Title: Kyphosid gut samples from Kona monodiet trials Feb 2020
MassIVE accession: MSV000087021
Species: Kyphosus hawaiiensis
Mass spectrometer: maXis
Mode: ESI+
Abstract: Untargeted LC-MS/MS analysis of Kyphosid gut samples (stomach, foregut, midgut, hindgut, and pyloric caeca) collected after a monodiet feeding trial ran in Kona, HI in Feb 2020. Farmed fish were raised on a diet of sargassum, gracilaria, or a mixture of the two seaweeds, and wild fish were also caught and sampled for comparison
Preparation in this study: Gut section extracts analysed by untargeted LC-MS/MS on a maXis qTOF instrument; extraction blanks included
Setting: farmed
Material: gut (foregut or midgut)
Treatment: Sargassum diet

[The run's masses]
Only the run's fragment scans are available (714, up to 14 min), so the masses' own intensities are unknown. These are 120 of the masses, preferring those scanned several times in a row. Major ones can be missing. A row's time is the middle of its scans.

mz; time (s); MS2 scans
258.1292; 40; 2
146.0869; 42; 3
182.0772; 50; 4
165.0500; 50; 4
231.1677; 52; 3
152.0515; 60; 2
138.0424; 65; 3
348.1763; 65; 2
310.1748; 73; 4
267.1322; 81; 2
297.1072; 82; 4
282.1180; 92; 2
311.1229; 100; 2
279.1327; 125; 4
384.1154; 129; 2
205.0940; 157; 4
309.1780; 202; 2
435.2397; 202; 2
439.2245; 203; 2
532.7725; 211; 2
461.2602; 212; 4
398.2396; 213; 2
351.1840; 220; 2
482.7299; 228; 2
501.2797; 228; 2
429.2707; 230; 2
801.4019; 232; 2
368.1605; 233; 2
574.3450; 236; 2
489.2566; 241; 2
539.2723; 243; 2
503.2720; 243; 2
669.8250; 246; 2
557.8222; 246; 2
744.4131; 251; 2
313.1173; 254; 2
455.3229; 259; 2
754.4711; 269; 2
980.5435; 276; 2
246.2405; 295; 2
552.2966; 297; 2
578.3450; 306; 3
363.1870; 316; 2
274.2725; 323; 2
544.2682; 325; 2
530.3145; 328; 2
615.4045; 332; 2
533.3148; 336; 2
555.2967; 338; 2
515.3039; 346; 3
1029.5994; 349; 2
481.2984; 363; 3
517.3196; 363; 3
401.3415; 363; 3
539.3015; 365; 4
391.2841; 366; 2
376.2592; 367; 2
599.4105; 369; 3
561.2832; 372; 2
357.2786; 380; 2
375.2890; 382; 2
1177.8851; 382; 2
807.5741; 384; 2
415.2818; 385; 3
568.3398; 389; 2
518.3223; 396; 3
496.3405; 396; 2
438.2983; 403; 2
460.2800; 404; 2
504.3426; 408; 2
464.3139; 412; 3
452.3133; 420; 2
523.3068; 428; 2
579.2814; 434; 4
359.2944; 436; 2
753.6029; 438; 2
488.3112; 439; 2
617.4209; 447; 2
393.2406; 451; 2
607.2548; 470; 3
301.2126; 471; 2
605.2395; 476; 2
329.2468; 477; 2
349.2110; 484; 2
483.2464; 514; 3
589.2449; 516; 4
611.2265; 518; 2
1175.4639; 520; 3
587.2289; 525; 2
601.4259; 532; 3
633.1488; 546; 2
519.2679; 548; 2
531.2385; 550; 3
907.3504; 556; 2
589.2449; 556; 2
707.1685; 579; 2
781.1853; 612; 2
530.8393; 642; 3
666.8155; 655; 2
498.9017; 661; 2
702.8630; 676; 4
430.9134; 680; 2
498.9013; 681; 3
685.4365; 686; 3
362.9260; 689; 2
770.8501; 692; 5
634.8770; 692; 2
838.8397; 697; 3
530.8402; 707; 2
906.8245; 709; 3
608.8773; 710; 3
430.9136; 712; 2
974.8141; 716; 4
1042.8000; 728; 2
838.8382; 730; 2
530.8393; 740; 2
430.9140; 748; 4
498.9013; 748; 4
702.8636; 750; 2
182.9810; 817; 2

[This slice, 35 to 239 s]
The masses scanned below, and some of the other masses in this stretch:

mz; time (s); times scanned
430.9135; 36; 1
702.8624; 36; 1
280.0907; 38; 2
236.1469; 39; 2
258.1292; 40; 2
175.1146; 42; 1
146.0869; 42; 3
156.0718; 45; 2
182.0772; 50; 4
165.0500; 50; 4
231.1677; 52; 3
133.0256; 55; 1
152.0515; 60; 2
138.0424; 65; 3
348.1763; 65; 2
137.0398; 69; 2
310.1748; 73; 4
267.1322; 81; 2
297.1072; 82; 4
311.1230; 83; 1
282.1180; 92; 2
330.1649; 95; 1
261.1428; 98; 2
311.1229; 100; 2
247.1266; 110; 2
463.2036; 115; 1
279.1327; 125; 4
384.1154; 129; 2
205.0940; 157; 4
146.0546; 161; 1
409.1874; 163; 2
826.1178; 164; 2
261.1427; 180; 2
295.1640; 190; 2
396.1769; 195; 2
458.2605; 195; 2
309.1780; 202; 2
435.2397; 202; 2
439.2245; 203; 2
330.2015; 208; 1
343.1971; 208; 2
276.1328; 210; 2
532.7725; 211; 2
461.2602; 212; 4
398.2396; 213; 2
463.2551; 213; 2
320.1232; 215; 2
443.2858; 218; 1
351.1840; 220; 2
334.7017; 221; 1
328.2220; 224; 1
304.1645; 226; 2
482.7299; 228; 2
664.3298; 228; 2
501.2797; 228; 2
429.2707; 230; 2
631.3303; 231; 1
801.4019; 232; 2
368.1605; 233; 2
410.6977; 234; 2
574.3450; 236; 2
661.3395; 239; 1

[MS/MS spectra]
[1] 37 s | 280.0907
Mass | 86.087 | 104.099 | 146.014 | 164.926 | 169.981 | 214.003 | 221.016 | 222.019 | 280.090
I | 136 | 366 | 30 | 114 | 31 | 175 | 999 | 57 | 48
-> Composition C8H20NNaO6P+; not identified further. A better scan would help confirm this. Much of the strong signal is not assigned to this ion.

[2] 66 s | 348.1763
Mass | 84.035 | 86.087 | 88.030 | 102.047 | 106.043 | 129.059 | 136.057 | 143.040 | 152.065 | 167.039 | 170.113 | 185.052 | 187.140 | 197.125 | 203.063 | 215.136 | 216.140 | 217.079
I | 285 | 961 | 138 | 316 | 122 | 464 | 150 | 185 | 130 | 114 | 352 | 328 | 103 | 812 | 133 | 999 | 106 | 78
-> Tentative composition C14H26N3O7+. The call may need more than this one scan.

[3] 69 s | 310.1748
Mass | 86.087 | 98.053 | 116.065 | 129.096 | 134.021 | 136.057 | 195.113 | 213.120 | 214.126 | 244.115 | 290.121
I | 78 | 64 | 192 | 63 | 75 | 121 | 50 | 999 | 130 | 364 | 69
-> Tentative composition C15H24N3O4+. A better scan would help confirm this. Much of the strong signal is not assigned to this ion.

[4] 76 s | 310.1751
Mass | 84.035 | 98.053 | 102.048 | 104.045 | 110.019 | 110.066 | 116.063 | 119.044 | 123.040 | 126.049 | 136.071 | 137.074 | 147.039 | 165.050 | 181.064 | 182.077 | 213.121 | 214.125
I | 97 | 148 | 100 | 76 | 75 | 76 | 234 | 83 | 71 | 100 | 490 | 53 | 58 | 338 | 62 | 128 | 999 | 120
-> Tentative composition C15H24N3O4+. A better scan would help confirm this. Much of the strong signal is not assigned to this ion.

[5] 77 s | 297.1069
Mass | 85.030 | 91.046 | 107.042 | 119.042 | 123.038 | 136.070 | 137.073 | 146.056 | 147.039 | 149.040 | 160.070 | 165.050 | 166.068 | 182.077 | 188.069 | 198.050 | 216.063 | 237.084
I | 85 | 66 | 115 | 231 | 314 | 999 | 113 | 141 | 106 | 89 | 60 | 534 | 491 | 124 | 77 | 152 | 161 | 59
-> Tentative composition C13H17N2O6+. A better scan would help confirm this. Much of the strong signal is not assigned to this ion.

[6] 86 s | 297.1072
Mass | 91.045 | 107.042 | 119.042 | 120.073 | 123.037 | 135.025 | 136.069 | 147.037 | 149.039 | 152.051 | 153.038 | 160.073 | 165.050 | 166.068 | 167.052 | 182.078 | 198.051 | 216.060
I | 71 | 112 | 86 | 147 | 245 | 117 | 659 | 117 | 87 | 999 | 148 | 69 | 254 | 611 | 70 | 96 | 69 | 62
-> Tentative composition C13H17N2O6+. A better scan would help confirm this. Much of the strong signal is not assigned to this ion.

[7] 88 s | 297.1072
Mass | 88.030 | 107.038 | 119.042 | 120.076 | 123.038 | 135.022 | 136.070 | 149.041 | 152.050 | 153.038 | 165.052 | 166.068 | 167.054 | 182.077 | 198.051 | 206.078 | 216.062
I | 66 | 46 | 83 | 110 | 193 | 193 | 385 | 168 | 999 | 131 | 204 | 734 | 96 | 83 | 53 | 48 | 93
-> Tentative composition C13H17N2O6+. A better scan would help confirm this. Much of the strong signal is not assigned to this ion.

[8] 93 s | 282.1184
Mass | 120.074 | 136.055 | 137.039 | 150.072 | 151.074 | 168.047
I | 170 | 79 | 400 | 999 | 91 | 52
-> Tentative composition C11H16N5O4+. A better scan would help confirm this. Much of the strong signal is not assigned to this ion.

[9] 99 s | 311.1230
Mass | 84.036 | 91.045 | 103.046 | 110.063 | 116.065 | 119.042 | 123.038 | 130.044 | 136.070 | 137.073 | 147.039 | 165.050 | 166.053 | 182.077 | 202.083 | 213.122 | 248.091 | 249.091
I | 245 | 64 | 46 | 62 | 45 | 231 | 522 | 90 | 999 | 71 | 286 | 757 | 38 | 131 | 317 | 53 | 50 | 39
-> Tentative composition C14H19N2O6+. A better scan would help confirm this. Much of the strong signal is not assigned to this ion.

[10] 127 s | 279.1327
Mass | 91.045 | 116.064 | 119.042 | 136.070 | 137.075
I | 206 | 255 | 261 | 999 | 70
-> Tentative composition C14H19N2O4+. A better scan would help confirm this. Much of the strong signal is not assigned to this ion.

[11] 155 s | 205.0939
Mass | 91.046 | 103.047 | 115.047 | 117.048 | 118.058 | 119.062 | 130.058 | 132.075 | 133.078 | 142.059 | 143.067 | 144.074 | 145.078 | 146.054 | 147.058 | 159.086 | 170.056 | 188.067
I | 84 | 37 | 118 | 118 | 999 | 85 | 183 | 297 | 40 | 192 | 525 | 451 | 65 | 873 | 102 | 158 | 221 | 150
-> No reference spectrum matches. No formula scored well. Neutral losses: NH3 to 188.067, H2O + NH3 to 170.056.

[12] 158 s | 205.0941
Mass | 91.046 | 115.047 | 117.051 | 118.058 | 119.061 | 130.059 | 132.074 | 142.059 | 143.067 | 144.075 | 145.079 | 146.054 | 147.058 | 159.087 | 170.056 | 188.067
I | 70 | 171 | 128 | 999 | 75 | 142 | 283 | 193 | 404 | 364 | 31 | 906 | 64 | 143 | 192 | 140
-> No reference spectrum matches. No formula scored well. Neutral losses: NH3 to 188.067.

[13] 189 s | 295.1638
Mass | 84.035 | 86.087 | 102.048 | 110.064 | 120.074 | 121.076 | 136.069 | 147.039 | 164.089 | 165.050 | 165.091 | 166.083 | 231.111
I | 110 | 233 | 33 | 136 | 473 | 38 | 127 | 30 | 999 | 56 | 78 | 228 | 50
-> Tentative composition C15H23N2O4+. A better scan would help confirm this. Much of the strong signal is not assigned to this ion.

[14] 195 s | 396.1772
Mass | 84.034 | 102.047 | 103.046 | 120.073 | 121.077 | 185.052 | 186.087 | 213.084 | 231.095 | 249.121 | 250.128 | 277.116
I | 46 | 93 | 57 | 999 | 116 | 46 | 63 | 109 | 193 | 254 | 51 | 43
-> Composition C18H26N3O7+; not identified further. A better scan would help confirm this. Much of the strong signal is not assigned to this ion.

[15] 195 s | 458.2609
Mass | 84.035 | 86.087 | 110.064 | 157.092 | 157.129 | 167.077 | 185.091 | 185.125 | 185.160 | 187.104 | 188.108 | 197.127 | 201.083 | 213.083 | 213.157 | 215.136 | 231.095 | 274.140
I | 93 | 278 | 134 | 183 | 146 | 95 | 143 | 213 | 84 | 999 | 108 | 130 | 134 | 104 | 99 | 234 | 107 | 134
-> Composition C20H36N5O7+; not identified further. A better scan would help confirm this.

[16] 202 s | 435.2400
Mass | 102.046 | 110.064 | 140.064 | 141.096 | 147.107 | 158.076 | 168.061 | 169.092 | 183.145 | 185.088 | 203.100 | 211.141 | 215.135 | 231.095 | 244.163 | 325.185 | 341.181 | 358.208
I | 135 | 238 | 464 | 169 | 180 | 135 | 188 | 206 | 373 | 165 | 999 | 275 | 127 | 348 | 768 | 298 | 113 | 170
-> Likely magnesium adduct ion: MgC15H38N3O8Na+. (p = 0.59)

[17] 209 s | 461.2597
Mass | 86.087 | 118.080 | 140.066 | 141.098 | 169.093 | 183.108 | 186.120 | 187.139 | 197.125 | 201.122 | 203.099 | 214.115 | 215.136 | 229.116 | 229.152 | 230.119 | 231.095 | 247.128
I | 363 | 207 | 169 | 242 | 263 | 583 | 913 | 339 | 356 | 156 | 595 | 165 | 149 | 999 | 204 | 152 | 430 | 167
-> Composition C20H37N4O8+; not identified further. A better scan would help confirm this.

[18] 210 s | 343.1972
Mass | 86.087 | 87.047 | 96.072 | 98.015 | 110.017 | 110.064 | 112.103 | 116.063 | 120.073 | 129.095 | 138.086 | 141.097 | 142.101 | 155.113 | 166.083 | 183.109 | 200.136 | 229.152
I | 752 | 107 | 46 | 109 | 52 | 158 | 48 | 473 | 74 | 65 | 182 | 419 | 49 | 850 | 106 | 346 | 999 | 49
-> Composition C15H27N4O5+; not identified further. A better scan would help confirm this.

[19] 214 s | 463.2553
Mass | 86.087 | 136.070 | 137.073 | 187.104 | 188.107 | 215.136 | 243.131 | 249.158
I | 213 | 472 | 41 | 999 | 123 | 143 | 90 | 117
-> Composition C23H35N4O6+; not identified further. A better scan would help confirm this.

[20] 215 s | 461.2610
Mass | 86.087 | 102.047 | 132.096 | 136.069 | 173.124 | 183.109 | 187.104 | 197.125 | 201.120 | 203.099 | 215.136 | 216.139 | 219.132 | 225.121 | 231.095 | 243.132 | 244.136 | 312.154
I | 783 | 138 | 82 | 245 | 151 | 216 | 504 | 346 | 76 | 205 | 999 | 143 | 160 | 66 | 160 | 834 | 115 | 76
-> Composition C20H37N4O8+; not identified further. A better scan would help confirm this.

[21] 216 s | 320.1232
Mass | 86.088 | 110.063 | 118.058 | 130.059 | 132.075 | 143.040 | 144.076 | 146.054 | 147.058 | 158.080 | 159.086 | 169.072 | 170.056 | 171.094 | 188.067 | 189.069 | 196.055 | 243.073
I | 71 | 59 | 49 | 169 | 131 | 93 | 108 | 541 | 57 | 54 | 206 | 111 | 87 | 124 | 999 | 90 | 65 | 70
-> Tentative composition C15H18N3O5+. A better scan would help confirm this.

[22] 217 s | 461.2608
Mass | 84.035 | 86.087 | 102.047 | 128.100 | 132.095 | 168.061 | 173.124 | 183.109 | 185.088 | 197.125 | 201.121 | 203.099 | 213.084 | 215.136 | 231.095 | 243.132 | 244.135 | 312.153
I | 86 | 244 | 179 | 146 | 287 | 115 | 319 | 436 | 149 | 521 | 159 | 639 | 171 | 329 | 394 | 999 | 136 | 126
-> Composition C20H37N4O8+; not identified further. A better scan would help confirm this.

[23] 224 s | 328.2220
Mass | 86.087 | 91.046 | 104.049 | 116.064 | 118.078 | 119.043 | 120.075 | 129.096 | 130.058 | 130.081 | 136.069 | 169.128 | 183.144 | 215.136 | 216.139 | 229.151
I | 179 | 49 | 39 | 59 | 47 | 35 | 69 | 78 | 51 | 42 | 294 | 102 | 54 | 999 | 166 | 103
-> Composition C16H30N3O4+; not identified further. A better scan would help confirm this. Much of the strong signal is not assigned to this ion.

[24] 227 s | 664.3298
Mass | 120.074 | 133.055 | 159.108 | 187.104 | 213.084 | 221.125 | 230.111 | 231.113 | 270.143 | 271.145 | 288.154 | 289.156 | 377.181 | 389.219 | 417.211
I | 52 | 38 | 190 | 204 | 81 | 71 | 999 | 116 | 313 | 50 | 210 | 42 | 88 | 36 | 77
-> C30H46N7O10+; most likely C30H45N7O10 as [M+H]+. No structure assigned.

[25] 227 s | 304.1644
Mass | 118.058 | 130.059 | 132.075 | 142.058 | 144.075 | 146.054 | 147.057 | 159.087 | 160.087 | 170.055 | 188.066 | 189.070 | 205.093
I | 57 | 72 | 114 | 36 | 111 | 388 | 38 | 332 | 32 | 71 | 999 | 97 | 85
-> Tentative composition C16H22N3O3+. A better scan would help confirm this. Much of the strong signal is not assigned to this ion.

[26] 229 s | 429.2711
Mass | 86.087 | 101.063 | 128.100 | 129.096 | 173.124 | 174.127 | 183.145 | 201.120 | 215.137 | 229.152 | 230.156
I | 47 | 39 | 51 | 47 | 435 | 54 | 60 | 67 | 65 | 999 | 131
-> Composition C20H37N4O6+; not identified further. A better scan would help confirm this. Much of the strong signal is not assigned to this ion.

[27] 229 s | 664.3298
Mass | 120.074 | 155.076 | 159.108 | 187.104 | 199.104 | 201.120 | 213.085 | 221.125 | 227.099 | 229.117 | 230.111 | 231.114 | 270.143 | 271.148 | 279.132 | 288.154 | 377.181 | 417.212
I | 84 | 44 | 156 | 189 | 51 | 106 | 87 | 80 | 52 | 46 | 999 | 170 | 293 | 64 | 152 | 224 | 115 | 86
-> C30H46N7O10+; most likely C30H45N7O10 as [M+H]+. No structure assigned.

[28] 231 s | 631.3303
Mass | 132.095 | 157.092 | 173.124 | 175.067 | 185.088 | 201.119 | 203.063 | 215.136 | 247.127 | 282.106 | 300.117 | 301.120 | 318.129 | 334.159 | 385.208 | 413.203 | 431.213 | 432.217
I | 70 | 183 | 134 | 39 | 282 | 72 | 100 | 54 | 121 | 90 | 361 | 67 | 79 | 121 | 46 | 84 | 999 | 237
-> Tentative composition C27H47N6O11+. (p = 0.67).
Chance of each structure for C27H46N6O11 [M+H]+: CC(C)CC(NC(=O)C1CCCN1C(=O)C(NC(=O)C(N)C(C)O)C(C)C)C(=O)NC(CC(=O)O)C(=O)NC(CO)C(=O)O (in silico) 0.06; CC(C)CC(N)C(=O)NC(CC(=O)O)C(=O)NC(CO)C(=O)NC(CO)C(=O)N1CCCC1C(=O)NC(CC(C)C)C(=O)O 0.06; CC(C)CC(NC(=O)C(NC(=O)C(N)C(C)C)C(C)O)C(=O)NC(CC(=O)O)C(=O)NC(CO)C(=O)N1CCCC1C(=O)O (in silico) 0.03; not listed 0.85
Peak assignments: 431.213 = C18H31N4O8+

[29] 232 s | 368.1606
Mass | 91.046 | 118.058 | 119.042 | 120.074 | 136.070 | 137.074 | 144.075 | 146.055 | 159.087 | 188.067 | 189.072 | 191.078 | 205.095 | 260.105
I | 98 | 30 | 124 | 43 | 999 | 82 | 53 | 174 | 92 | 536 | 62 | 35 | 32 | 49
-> Tentative composition C20H22N3O4+. Much of the strong signal is not assigned to this ion.

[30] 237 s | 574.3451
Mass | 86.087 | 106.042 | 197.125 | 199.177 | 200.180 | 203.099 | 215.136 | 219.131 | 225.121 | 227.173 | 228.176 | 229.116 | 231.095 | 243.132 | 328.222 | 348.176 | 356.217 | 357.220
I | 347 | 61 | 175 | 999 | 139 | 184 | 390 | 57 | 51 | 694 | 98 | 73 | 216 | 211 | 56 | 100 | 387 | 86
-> Composition C26H48N5O9+; not identified further. A better scan would help confirm this.

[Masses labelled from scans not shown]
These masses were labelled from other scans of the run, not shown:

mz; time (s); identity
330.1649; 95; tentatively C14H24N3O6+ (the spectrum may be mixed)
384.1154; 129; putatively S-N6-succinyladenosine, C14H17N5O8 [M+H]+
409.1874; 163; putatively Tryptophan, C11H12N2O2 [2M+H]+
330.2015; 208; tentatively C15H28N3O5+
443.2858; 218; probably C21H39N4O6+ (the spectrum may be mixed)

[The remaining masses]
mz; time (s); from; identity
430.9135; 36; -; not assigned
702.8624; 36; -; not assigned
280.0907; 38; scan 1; probably C8H20NNaO6P+ (the spectrum may be mixed)
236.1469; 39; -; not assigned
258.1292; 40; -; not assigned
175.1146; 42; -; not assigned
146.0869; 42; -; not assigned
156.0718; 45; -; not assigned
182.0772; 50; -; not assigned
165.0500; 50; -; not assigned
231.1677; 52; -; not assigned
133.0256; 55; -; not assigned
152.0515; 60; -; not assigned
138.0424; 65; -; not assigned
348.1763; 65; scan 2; tentatively C14H26N3O7+
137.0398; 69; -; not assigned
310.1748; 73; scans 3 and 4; tentatively C15H24N3O4+ (the spectrum may be mixed)
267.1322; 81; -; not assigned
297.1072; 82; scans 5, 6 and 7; tentatively C13H17N2O6+ (the spectrum may be mixed)
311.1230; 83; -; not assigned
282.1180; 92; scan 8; tentatively C11H16N5O4+ (the spectrum may be mixed)
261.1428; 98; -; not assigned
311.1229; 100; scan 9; tentatively C14H19N2O6+ (the spectrum may be mixed)
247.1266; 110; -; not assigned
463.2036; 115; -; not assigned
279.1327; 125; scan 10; tentatively C14H19N2O4+ (the spectrum may be mixed)
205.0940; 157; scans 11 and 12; not assigned
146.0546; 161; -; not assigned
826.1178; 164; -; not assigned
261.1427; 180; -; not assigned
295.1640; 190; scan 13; tentatively C15H23N2O4+ (the spectrum may be mixed)
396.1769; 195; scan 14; probably C18H26N3O7+ (the spectrum may be mixed)
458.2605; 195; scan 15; probably C20H36N5O7+
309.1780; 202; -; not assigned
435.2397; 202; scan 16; probably a magnesium adduct ion
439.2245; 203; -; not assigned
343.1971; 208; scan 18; probably C15H27N4O5+
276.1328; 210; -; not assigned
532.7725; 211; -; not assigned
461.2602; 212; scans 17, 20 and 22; probably C20H37N4O8+
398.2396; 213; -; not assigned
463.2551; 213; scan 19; probably C23H35N4O6+
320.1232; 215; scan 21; tentatively C15H18N3O5+
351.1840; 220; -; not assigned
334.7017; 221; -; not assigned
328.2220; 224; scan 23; probably C16H30N3O4+ (the spectrum may be mixed)
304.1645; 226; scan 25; tentatively C16H22N3O3+ (the spectrum may be mixed)
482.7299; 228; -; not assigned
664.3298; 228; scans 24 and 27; probably C30H45N7O10 [M+H]+
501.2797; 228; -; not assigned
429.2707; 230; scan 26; probably C20H37N4O6+ (the spectrum may be mixed)
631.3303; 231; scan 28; tentatively C27H47N6O11+
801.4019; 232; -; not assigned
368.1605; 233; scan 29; tentatively C20H22N3O4+ (the spectrum may be mixed)
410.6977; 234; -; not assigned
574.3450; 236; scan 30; probably C26H48N5O9+
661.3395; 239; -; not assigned